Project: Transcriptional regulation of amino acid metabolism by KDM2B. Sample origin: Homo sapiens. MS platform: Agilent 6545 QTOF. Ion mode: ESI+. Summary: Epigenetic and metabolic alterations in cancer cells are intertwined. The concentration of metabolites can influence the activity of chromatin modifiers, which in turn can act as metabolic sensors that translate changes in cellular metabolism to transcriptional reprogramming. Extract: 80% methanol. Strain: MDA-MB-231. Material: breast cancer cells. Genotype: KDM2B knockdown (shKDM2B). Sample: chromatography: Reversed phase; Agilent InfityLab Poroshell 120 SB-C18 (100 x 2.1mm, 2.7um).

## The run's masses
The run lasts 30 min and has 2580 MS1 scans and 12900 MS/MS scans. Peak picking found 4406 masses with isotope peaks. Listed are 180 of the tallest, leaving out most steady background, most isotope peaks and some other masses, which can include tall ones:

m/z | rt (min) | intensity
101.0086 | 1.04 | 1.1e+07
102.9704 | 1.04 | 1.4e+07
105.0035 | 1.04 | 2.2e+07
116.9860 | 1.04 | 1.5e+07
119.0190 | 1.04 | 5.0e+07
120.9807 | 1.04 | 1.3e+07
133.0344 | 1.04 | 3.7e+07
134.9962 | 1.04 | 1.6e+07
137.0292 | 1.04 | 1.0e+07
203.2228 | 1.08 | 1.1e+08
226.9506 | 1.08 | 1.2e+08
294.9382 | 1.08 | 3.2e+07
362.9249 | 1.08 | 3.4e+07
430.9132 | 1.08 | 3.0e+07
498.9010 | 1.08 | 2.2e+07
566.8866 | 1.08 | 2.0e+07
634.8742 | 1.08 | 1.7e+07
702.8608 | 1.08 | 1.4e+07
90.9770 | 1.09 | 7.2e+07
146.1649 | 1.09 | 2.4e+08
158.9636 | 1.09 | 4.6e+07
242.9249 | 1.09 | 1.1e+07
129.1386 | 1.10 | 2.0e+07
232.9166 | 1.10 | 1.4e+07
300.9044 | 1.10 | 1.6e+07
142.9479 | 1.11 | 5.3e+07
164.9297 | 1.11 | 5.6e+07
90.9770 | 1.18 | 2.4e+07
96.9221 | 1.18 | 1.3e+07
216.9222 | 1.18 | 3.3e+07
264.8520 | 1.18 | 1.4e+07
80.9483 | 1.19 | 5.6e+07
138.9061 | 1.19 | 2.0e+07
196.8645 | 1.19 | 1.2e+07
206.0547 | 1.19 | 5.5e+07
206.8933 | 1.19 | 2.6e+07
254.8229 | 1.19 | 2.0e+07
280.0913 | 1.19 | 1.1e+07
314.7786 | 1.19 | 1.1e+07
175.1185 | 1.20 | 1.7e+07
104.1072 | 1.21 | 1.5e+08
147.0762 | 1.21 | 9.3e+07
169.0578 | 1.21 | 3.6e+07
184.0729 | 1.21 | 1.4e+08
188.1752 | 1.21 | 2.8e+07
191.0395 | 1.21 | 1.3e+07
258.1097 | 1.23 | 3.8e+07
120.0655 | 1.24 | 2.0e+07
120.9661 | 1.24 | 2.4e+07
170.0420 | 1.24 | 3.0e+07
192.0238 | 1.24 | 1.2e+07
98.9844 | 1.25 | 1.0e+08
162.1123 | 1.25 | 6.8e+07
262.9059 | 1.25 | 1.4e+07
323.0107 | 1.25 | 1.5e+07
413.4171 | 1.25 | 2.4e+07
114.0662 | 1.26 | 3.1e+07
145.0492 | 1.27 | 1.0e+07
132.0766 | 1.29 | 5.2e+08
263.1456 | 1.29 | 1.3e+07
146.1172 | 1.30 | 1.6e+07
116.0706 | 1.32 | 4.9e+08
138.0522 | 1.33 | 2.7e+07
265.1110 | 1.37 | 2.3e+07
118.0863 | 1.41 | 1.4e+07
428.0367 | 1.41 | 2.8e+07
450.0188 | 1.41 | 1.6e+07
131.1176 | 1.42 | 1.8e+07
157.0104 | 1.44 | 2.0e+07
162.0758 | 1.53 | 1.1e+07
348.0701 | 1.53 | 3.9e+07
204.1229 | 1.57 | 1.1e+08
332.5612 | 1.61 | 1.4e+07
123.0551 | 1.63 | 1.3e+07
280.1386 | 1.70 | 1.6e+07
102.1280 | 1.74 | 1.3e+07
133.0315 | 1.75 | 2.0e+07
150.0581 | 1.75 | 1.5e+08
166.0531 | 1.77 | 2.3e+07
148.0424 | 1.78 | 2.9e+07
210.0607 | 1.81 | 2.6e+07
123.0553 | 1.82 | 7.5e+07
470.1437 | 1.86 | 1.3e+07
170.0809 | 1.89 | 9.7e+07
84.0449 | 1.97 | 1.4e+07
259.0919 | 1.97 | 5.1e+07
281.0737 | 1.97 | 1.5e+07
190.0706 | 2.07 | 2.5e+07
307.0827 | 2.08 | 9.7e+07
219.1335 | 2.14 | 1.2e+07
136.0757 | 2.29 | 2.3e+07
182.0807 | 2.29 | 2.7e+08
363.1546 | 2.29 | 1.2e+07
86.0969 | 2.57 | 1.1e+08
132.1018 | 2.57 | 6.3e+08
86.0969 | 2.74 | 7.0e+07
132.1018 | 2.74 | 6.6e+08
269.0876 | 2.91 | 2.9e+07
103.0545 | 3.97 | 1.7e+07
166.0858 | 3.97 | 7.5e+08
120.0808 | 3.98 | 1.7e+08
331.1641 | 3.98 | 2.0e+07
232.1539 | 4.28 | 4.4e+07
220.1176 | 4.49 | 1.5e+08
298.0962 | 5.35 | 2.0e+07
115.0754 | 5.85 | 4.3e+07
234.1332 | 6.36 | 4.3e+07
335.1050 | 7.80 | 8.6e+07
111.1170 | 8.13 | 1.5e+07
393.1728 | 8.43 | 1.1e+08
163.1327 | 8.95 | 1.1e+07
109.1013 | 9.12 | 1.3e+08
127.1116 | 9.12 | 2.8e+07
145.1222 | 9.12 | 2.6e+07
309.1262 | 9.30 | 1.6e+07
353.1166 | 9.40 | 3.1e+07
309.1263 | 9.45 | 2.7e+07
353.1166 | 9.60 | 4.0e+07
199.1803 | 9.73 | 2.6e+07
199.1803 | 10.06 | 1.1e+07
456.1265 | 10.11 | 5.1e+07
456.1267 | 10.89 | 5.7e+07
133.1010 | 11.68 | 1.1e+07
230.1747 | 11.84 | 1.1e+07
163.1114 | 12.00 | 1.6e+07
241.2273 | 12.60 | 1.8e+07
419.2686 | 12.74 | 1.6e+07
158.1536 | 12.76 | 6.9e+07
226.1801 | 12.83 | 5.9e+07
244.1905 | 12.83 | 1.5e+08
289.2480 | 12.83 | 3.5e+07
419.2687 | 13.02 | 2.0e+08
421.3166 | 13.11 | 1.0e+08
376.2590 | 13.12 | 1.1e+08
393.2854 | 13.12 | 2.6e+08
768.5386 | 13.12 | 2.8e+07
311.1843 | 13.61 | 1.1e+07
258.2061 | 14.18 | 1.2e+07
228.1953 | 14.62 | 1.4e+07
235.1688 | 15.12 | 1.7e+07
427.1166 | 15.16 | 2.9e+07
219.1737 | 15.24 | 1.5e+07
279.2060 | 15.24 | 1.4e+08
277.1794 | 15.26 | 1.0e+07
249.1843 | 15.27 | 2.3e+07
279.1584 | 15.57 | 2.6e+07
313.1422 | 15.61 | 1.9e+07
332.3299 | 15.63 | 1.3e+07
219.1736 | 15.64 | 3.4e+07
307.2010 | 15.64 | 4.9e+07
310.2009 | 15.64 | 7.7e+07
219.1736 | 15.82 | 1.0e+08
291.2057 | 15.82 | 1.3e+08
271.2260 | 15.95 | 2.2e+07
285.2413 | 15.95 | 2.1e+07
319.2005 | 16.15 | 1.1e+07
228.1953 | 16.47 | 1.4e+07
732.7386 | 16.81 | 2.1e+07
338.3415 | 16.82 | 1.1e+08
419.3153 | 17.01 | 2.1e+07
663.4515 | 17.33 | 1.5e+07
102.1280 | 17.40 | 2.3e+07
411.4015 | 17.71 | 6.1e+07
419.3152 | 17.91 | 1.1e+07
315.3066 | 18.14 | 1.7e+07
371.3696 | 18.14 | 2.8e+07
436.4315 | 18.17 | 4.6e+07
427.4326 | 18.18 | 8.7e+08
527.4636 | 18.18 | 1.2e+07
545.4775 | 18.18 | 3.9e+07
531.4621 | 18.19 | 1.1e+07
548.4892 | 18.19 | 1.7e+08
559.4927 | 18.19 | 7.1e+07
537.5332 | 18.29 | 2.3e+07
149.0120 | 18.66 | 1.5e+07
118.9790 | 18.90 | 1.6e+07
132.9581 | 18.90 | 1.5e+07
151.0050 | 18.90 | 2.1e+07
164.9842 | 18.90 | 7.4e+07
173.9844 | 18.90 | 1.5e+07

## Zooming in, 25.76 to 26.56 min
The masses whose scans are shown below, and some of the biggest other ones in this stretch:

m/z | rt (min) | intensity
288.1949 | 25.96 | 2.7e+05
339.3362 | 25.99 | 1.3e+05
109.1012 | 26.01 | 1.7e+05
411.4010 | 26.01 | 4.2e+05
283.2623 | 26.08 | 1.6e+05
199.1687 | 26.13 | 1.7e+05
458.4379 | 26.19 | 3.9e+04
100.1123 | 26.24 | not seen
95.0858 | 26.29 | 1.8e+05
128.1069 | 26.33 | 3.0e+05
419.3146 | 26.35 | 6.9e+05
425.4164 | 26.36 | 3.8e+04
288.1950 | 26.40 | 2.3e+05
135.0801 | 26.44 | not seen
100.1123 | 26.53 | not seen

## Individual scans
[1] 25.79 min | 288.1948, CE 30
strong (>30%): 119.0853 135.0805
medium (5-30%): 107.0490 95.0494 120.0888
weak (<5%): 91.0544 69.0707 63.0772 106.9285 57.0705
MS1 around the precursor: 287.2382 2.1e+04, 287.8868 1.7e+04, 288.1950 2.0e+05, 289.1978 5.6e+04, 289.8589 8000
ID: Ion C18H26NO2+, likely [M+NH4]+ of C18H22O2; structure open. Estimated probability 0.98. Class: Benzene and substituted derivatives.
Peaks: m/z 135.0805 C9H11O+ loss of C9H15NO | m/z 119.0853 C9H11+ loss of C9H15NO2 | m/z 107.0490 C7H7O+ loss of C11H19NO | m/z 95.0494 C6H7O+ loss of C12H19NO | m/z 91.0544 C7H7+ loss of C11H19NO2 | m/z 69.0707 C5H9+
Structure candidates for C18H22O2 [M+NH4]+, most likely first: 10% Dicumyl peroxide, CC(C)(OOC(C)(C)c1ccccc1)c1ccccc1 | 90% something else

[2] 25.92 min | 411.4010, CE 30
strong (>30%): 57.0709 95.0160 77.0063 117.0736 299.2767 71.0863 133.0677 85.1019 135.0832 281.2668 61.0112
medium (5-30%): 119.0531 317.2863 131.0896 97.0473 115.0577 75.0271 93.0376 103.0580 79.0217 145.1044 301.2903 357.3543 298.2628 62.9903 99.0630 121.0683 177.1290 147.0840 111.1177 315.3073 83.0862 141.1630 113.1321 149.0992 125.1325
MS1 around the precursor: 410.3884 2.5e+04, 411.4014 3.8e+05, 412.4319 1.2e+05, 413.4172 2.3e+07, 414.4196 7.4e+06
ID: Fragments with one fitting formula: 125.1325 C9H17+, 111.1177 C8H15+, 85.1019 C6H13+, 83.0862 C6H11+, 71.0863 C5H11+. No confident formula. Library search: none.

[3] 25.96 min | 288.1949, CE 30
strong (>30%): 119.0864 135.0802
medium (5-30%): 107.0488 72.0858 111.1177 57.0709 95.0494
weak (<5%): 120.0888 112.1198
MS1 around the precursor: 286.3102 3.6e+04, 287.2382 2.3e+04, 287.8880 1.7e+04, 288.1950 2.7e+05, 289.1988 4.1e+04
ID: Ion C18H26NO2+, likely [M+NH4]+ of C18H22O2; structure open. Estimated probability 0.97.
Peaks: m/z 135.0802 C9H11O+ loss of C9H15NO | m/z 119.0864 C9H11+ loss of C9H15NO2 | m/z 111.1177 C8H15+ loss of C10H11NO2 | m/z 107.0488 C7H7O+ loss of C11H19NO | m/z 95.0494 C6H7O+ loss of C12H19NO | m/z 57.0709 C4H9+
Structure candidates for C18H22O2 [M+NH4]+, most likely first: 10% Dicumyl peroxide, CC(C)(OOC(C)(C)c1ccccc1)c1ccccc1 | 90% something else

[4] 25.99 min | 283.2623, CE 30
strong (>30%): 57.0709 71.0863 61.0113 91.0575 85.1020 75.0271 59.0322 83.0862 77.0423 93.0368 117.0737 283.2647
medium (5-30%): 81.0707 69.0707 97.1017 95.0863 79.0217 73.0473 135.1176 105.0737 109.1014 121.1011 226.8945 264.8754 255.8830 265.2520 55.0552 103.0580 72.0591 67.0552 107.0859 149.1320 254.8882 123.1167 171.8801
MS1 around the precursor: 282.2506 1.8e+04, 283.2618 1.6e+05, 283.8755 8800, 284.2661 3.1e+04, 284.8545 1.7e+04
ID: Composition C18H35O2+; not identified further. Estimated probability 0.99.
Peaks: m/z 283.2647 C18H35O2+ (precursor) | m/z 149.1320 C11H17+ | m/z 135.1176 C10H15+ | m/z 123.1167 C9H15+ loss of C9H20O2 | m/z 121.1011 C9H13+ | m/z 109.1014 C8H13+ loss of C10H22O2 | m/z 107.0859 C8H11+ | m/z 97.1017 C7H13+ loss of C11H22O2 | m/z 95.0863 C7H11+ loss of C11H24O2 | m/z 85.1020 C6H13+ loss of C12H22O2 | m/z 83.0862 C6H11+ | m/z 81.0707 C6H9+ | m/z 71.0863 C5H11+ | m/z 69.0707 C5H9+ | m/z 67.0552 C5H7+ | m/z 57.0709 C4H9+ | m/z 55.0552 C4H7+

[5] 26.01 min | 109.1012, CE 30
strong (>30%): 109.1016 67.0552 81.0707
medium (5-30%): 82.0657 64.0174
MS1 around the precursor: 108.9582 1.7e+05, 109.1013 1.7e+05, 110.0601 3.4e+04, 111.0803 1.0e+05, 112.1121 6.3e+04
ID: Composition C8H13+; not identified further. Estimated probability 0.91.
Peaks: m/z 109.1016 C8H13+ (precursor) | m/z 81.0707 C6H9+ loss of C2H4 | m/z 67.0552 C5H7+ loss of C3H6

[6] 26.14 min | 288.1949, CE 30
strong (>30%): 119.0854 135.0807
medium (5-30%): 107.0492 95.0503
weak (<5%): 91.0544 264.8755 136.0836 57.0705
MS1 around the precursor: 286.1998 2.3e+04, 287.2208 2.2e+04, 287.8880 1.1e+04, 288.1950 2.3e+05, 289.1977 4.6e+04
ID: Composition C18H26NO2+; not identified further. Estimated probability 1.00.
Peaks: m/z 135.0807 C9H11O+ loss of C9H15NO | m/z 119.0854 C9H11+ loss of C9H15NO2 | m/z 107.0492 C7H7O+ loss of C11H19NO | m/z 95.0503 C6H7O+ loss of C12H19NO | m/z 91.0544 C7H7+ loss of C11H19NO2

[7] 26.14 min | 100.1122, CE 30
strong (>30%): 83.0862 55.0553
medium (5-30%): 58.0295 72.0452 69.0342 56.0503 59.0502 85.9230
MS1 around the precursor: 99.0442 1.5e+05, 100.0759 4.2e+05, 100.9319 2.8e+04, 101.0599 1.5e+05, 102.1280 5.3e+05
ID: Ion C6H14N+, likely [M+H]+ of C6H13N; structure open. Estimated probability 0.95.
Peaks: m/z 83.0862 C6H11+ loss of NH3 | m/z 56.0503 C3H6N+ loss of C3H8 | m/z 55.0553 C4H7+ loss of C2H7N
Structure candidates for C6H13N [M+H]+, most likely first: 43% Cyclohexylamine, NC1CCCCC1 | 57% something else

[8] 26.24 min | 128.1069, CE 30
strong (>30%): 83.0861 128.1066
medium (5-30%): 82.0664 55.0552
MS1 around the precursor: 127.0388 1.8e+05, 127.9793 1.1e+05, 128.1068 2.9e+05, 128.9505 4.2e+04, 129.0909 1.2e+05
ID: Composition C7H14NO+; not identified further. Estimated probability 1.00.
Peaks: m/z 128.1066 C7H14NO+ (precursor) | m/z 83.0861 C6H11+ loss of CH3NO | m/z 82.0664 C5H8N+ loss of C2H6O | m/z 55.0552 C4H7+ loss of C3H7NO
Structure candidates for C7H13NO [M+H]+, most likely first: 21% N-Cyclohexylformamide, O=CNC1CCCCC1 | 79% something else

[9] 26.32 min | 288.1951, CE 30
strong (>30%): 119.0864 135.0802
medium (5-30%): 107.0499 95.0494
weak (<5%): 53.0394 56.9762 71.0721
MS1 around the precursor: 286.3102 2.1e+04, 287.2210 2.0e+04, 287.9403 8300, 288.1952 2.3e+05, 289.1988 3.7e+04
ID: Ion C18H26NO2+, likely [M+NH4]+ of C18H22O2; structure open. Estimated probability 0.98.
Peaks: m/z 135.0802 C9H11O+ loss of C9H15NO | m/z 119.0864 C9H11+ loss of C9H15NO2 | m/z 107.0499 C7H7O+ loss of C11H19NO | m/z 95.0494 C6H7O+ loss of C12H19NO | m/z 53.0394 C4H5+
Structure candidates for C18H22O2 [M+NH4]+, most likely first: 10% Dicumyl peroxide, CC(C)(OOC(C)(C)c1ccccc1)c1ccccc1 | 90% something else

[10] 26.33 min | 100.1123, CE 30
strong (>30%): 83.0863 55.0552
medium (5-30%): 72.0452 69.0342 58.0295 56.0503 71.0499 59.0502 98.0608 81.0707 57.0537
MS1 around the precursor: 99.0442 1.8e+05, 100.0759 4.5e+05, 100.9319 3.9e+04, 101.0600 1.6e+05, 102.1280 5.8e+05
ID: Composition C6H14N+; not identified further. Estimated probability 0.97.
Peaks: m/z 83.0863 C6H11+ loss of NH3 | m/z 56.0503 C3H6N+ loss of C3H8 | m/z 55.0552 C4H7+ loss of C2H7N

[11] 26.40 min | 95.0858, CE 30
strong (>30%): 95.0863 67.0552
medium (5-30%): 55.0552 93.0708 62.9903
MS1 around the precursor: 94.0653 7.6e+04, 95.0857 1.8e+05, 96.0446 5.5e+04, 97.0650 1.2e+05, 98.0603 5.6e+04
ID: Composition C7H11+; not identified further. Estimated probability 1.00.
Peaks: m/z 95.0863 C7H11+ (precursor) | m/z 67.0552 C5H7+ loss of C2H4 | m/z 55.0552 C4H7+ loss of C3H4

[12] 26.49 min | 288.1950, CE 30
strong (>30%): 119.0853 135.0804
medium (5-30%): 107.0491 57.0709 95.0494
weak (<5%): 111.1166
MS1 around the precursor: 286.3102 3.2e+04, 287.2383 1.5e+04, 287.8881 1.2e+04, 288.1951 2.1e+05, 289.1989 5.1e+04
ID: Ion C18H26NO2+, likely [M+NH4]+ of C18H22O2; structure open. Estimated probability 0.98.
Peaks: m/z 135.0804 C9H11O+ loss of C9H15NO | m/z 119.0853 C9H11+ loss of C9H15NO2 | m/z 111.1166 C8H15+ loss of C10H11NO2 | m/z 107.0491 C7H7O+ loss of C11H19NO | m/z 95.0494 C6H7O+ loss of C12H19NO | m/z 57.0709 C4H9+
Structure candidates for C18H22O2 [M+NH4]+, most likely first: 10% Dicumyl peroxide, CC(C)(OOC(C)(C)c1ccccc1)c1ccccc1 | 90% something else

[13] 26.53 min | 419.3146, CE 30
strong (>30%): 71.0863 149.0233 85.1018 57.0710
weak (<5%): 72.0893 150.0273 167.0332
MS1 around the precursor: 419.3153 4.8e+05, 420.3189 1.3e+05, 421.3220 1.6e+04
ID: Best formula C26H42O4 as [M+H]+; not identified further.
Peaks: m/z 149.0233 C8H5O3+ | m/z 85.1018 C6H13+ | m/z 71.0863 C5H11+ | m/z 57.0710 C4H9+

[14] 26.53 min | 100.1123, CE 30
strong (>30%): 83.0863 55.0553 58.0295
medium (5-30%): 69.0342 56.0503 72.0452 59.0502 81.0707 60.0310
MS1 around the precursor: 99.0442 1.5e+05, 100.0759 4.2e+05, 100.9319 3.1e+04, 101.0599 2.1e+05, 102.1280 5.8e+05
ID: Ion C6H14N+, likely [M+H]+ of C6H13N; structure open. Estimated probability 0.95.
Peaks: m/z 83.0863 C6H11+ loss of NH3 | m/z 56.0503 C3H6N+ loss of C3H8 | m/z 55.0553 C4H7+ loss of C2H7N
Structure candidates for C6H13N [M+H]+, most likely first: 43% Cyclohexylamine, NC1CCCCC1 | 57% something else

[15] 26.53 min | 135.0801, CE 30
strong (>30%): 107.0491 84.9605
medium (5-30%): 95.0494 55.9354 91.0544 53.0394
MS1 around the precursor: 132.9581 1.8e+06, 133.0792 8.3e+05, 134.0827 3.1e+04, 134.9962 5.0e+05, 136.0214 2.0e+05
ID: Composition C9H11O+; not identified further. Estimated probability 1.00.
Peaks: m/z 107.0491 C7H7O+ loss of C2H4 | m/z 95.0494 C6H7O+ loss of C3H4 | m/z 91.0544 C7H7+ loss of C2H4O | m/z 53.0394 C4H5+ loss of C5H6O

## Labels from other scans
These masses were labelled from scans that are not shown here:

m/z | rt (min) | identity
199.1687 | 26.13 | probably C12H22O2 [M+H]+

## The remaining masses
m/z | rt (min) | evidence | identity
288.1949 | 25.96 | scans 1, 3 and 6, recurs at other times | probably C18H22O2 [M+NH4]+ (perhaps background, or a peak's tail)
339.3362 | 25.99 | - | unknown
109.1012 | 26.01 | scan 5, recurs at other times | C8H13+ (perhaps background, or a peak's tail)
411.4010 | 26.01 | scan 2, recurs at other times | unknown (perhaps background, or a peak's tail)
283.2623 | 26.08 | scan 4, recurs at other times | C18H35O2+ (perhaps background, or a peak's tail)
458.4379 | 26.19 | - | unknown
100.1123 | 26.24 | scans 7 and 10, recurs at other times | probably C6H13N [M+H]+ (not in the survey scan, so doubtful) (perhaps background, or a peak's tail)
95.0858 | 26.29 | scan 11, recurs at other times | C7H11+ (perhaps background, or a peak's tail)
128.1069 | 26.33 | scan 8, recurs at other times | C7H14NO+ (perhaps background, or a peak's tail)
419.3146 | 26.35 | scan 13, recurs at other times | probably C26H42O4 [M+H]+ (perhaps background, or a peak's tail)
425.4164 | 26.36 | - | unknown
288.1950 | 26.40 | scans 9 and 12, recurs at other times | probably C18H22O2 [M+NH4]+ (perhaps background, or a peak's tail)
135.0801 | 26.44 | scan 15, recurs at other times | C9H11O+ (not in the survey scan, so doubtful) (perhaps background, or a peak's tail)
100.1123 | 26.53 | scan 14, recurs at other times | probably C6H13N [M+H]+ (not in the survey scan, so doubtful) (perhaps background, or a peak's tail)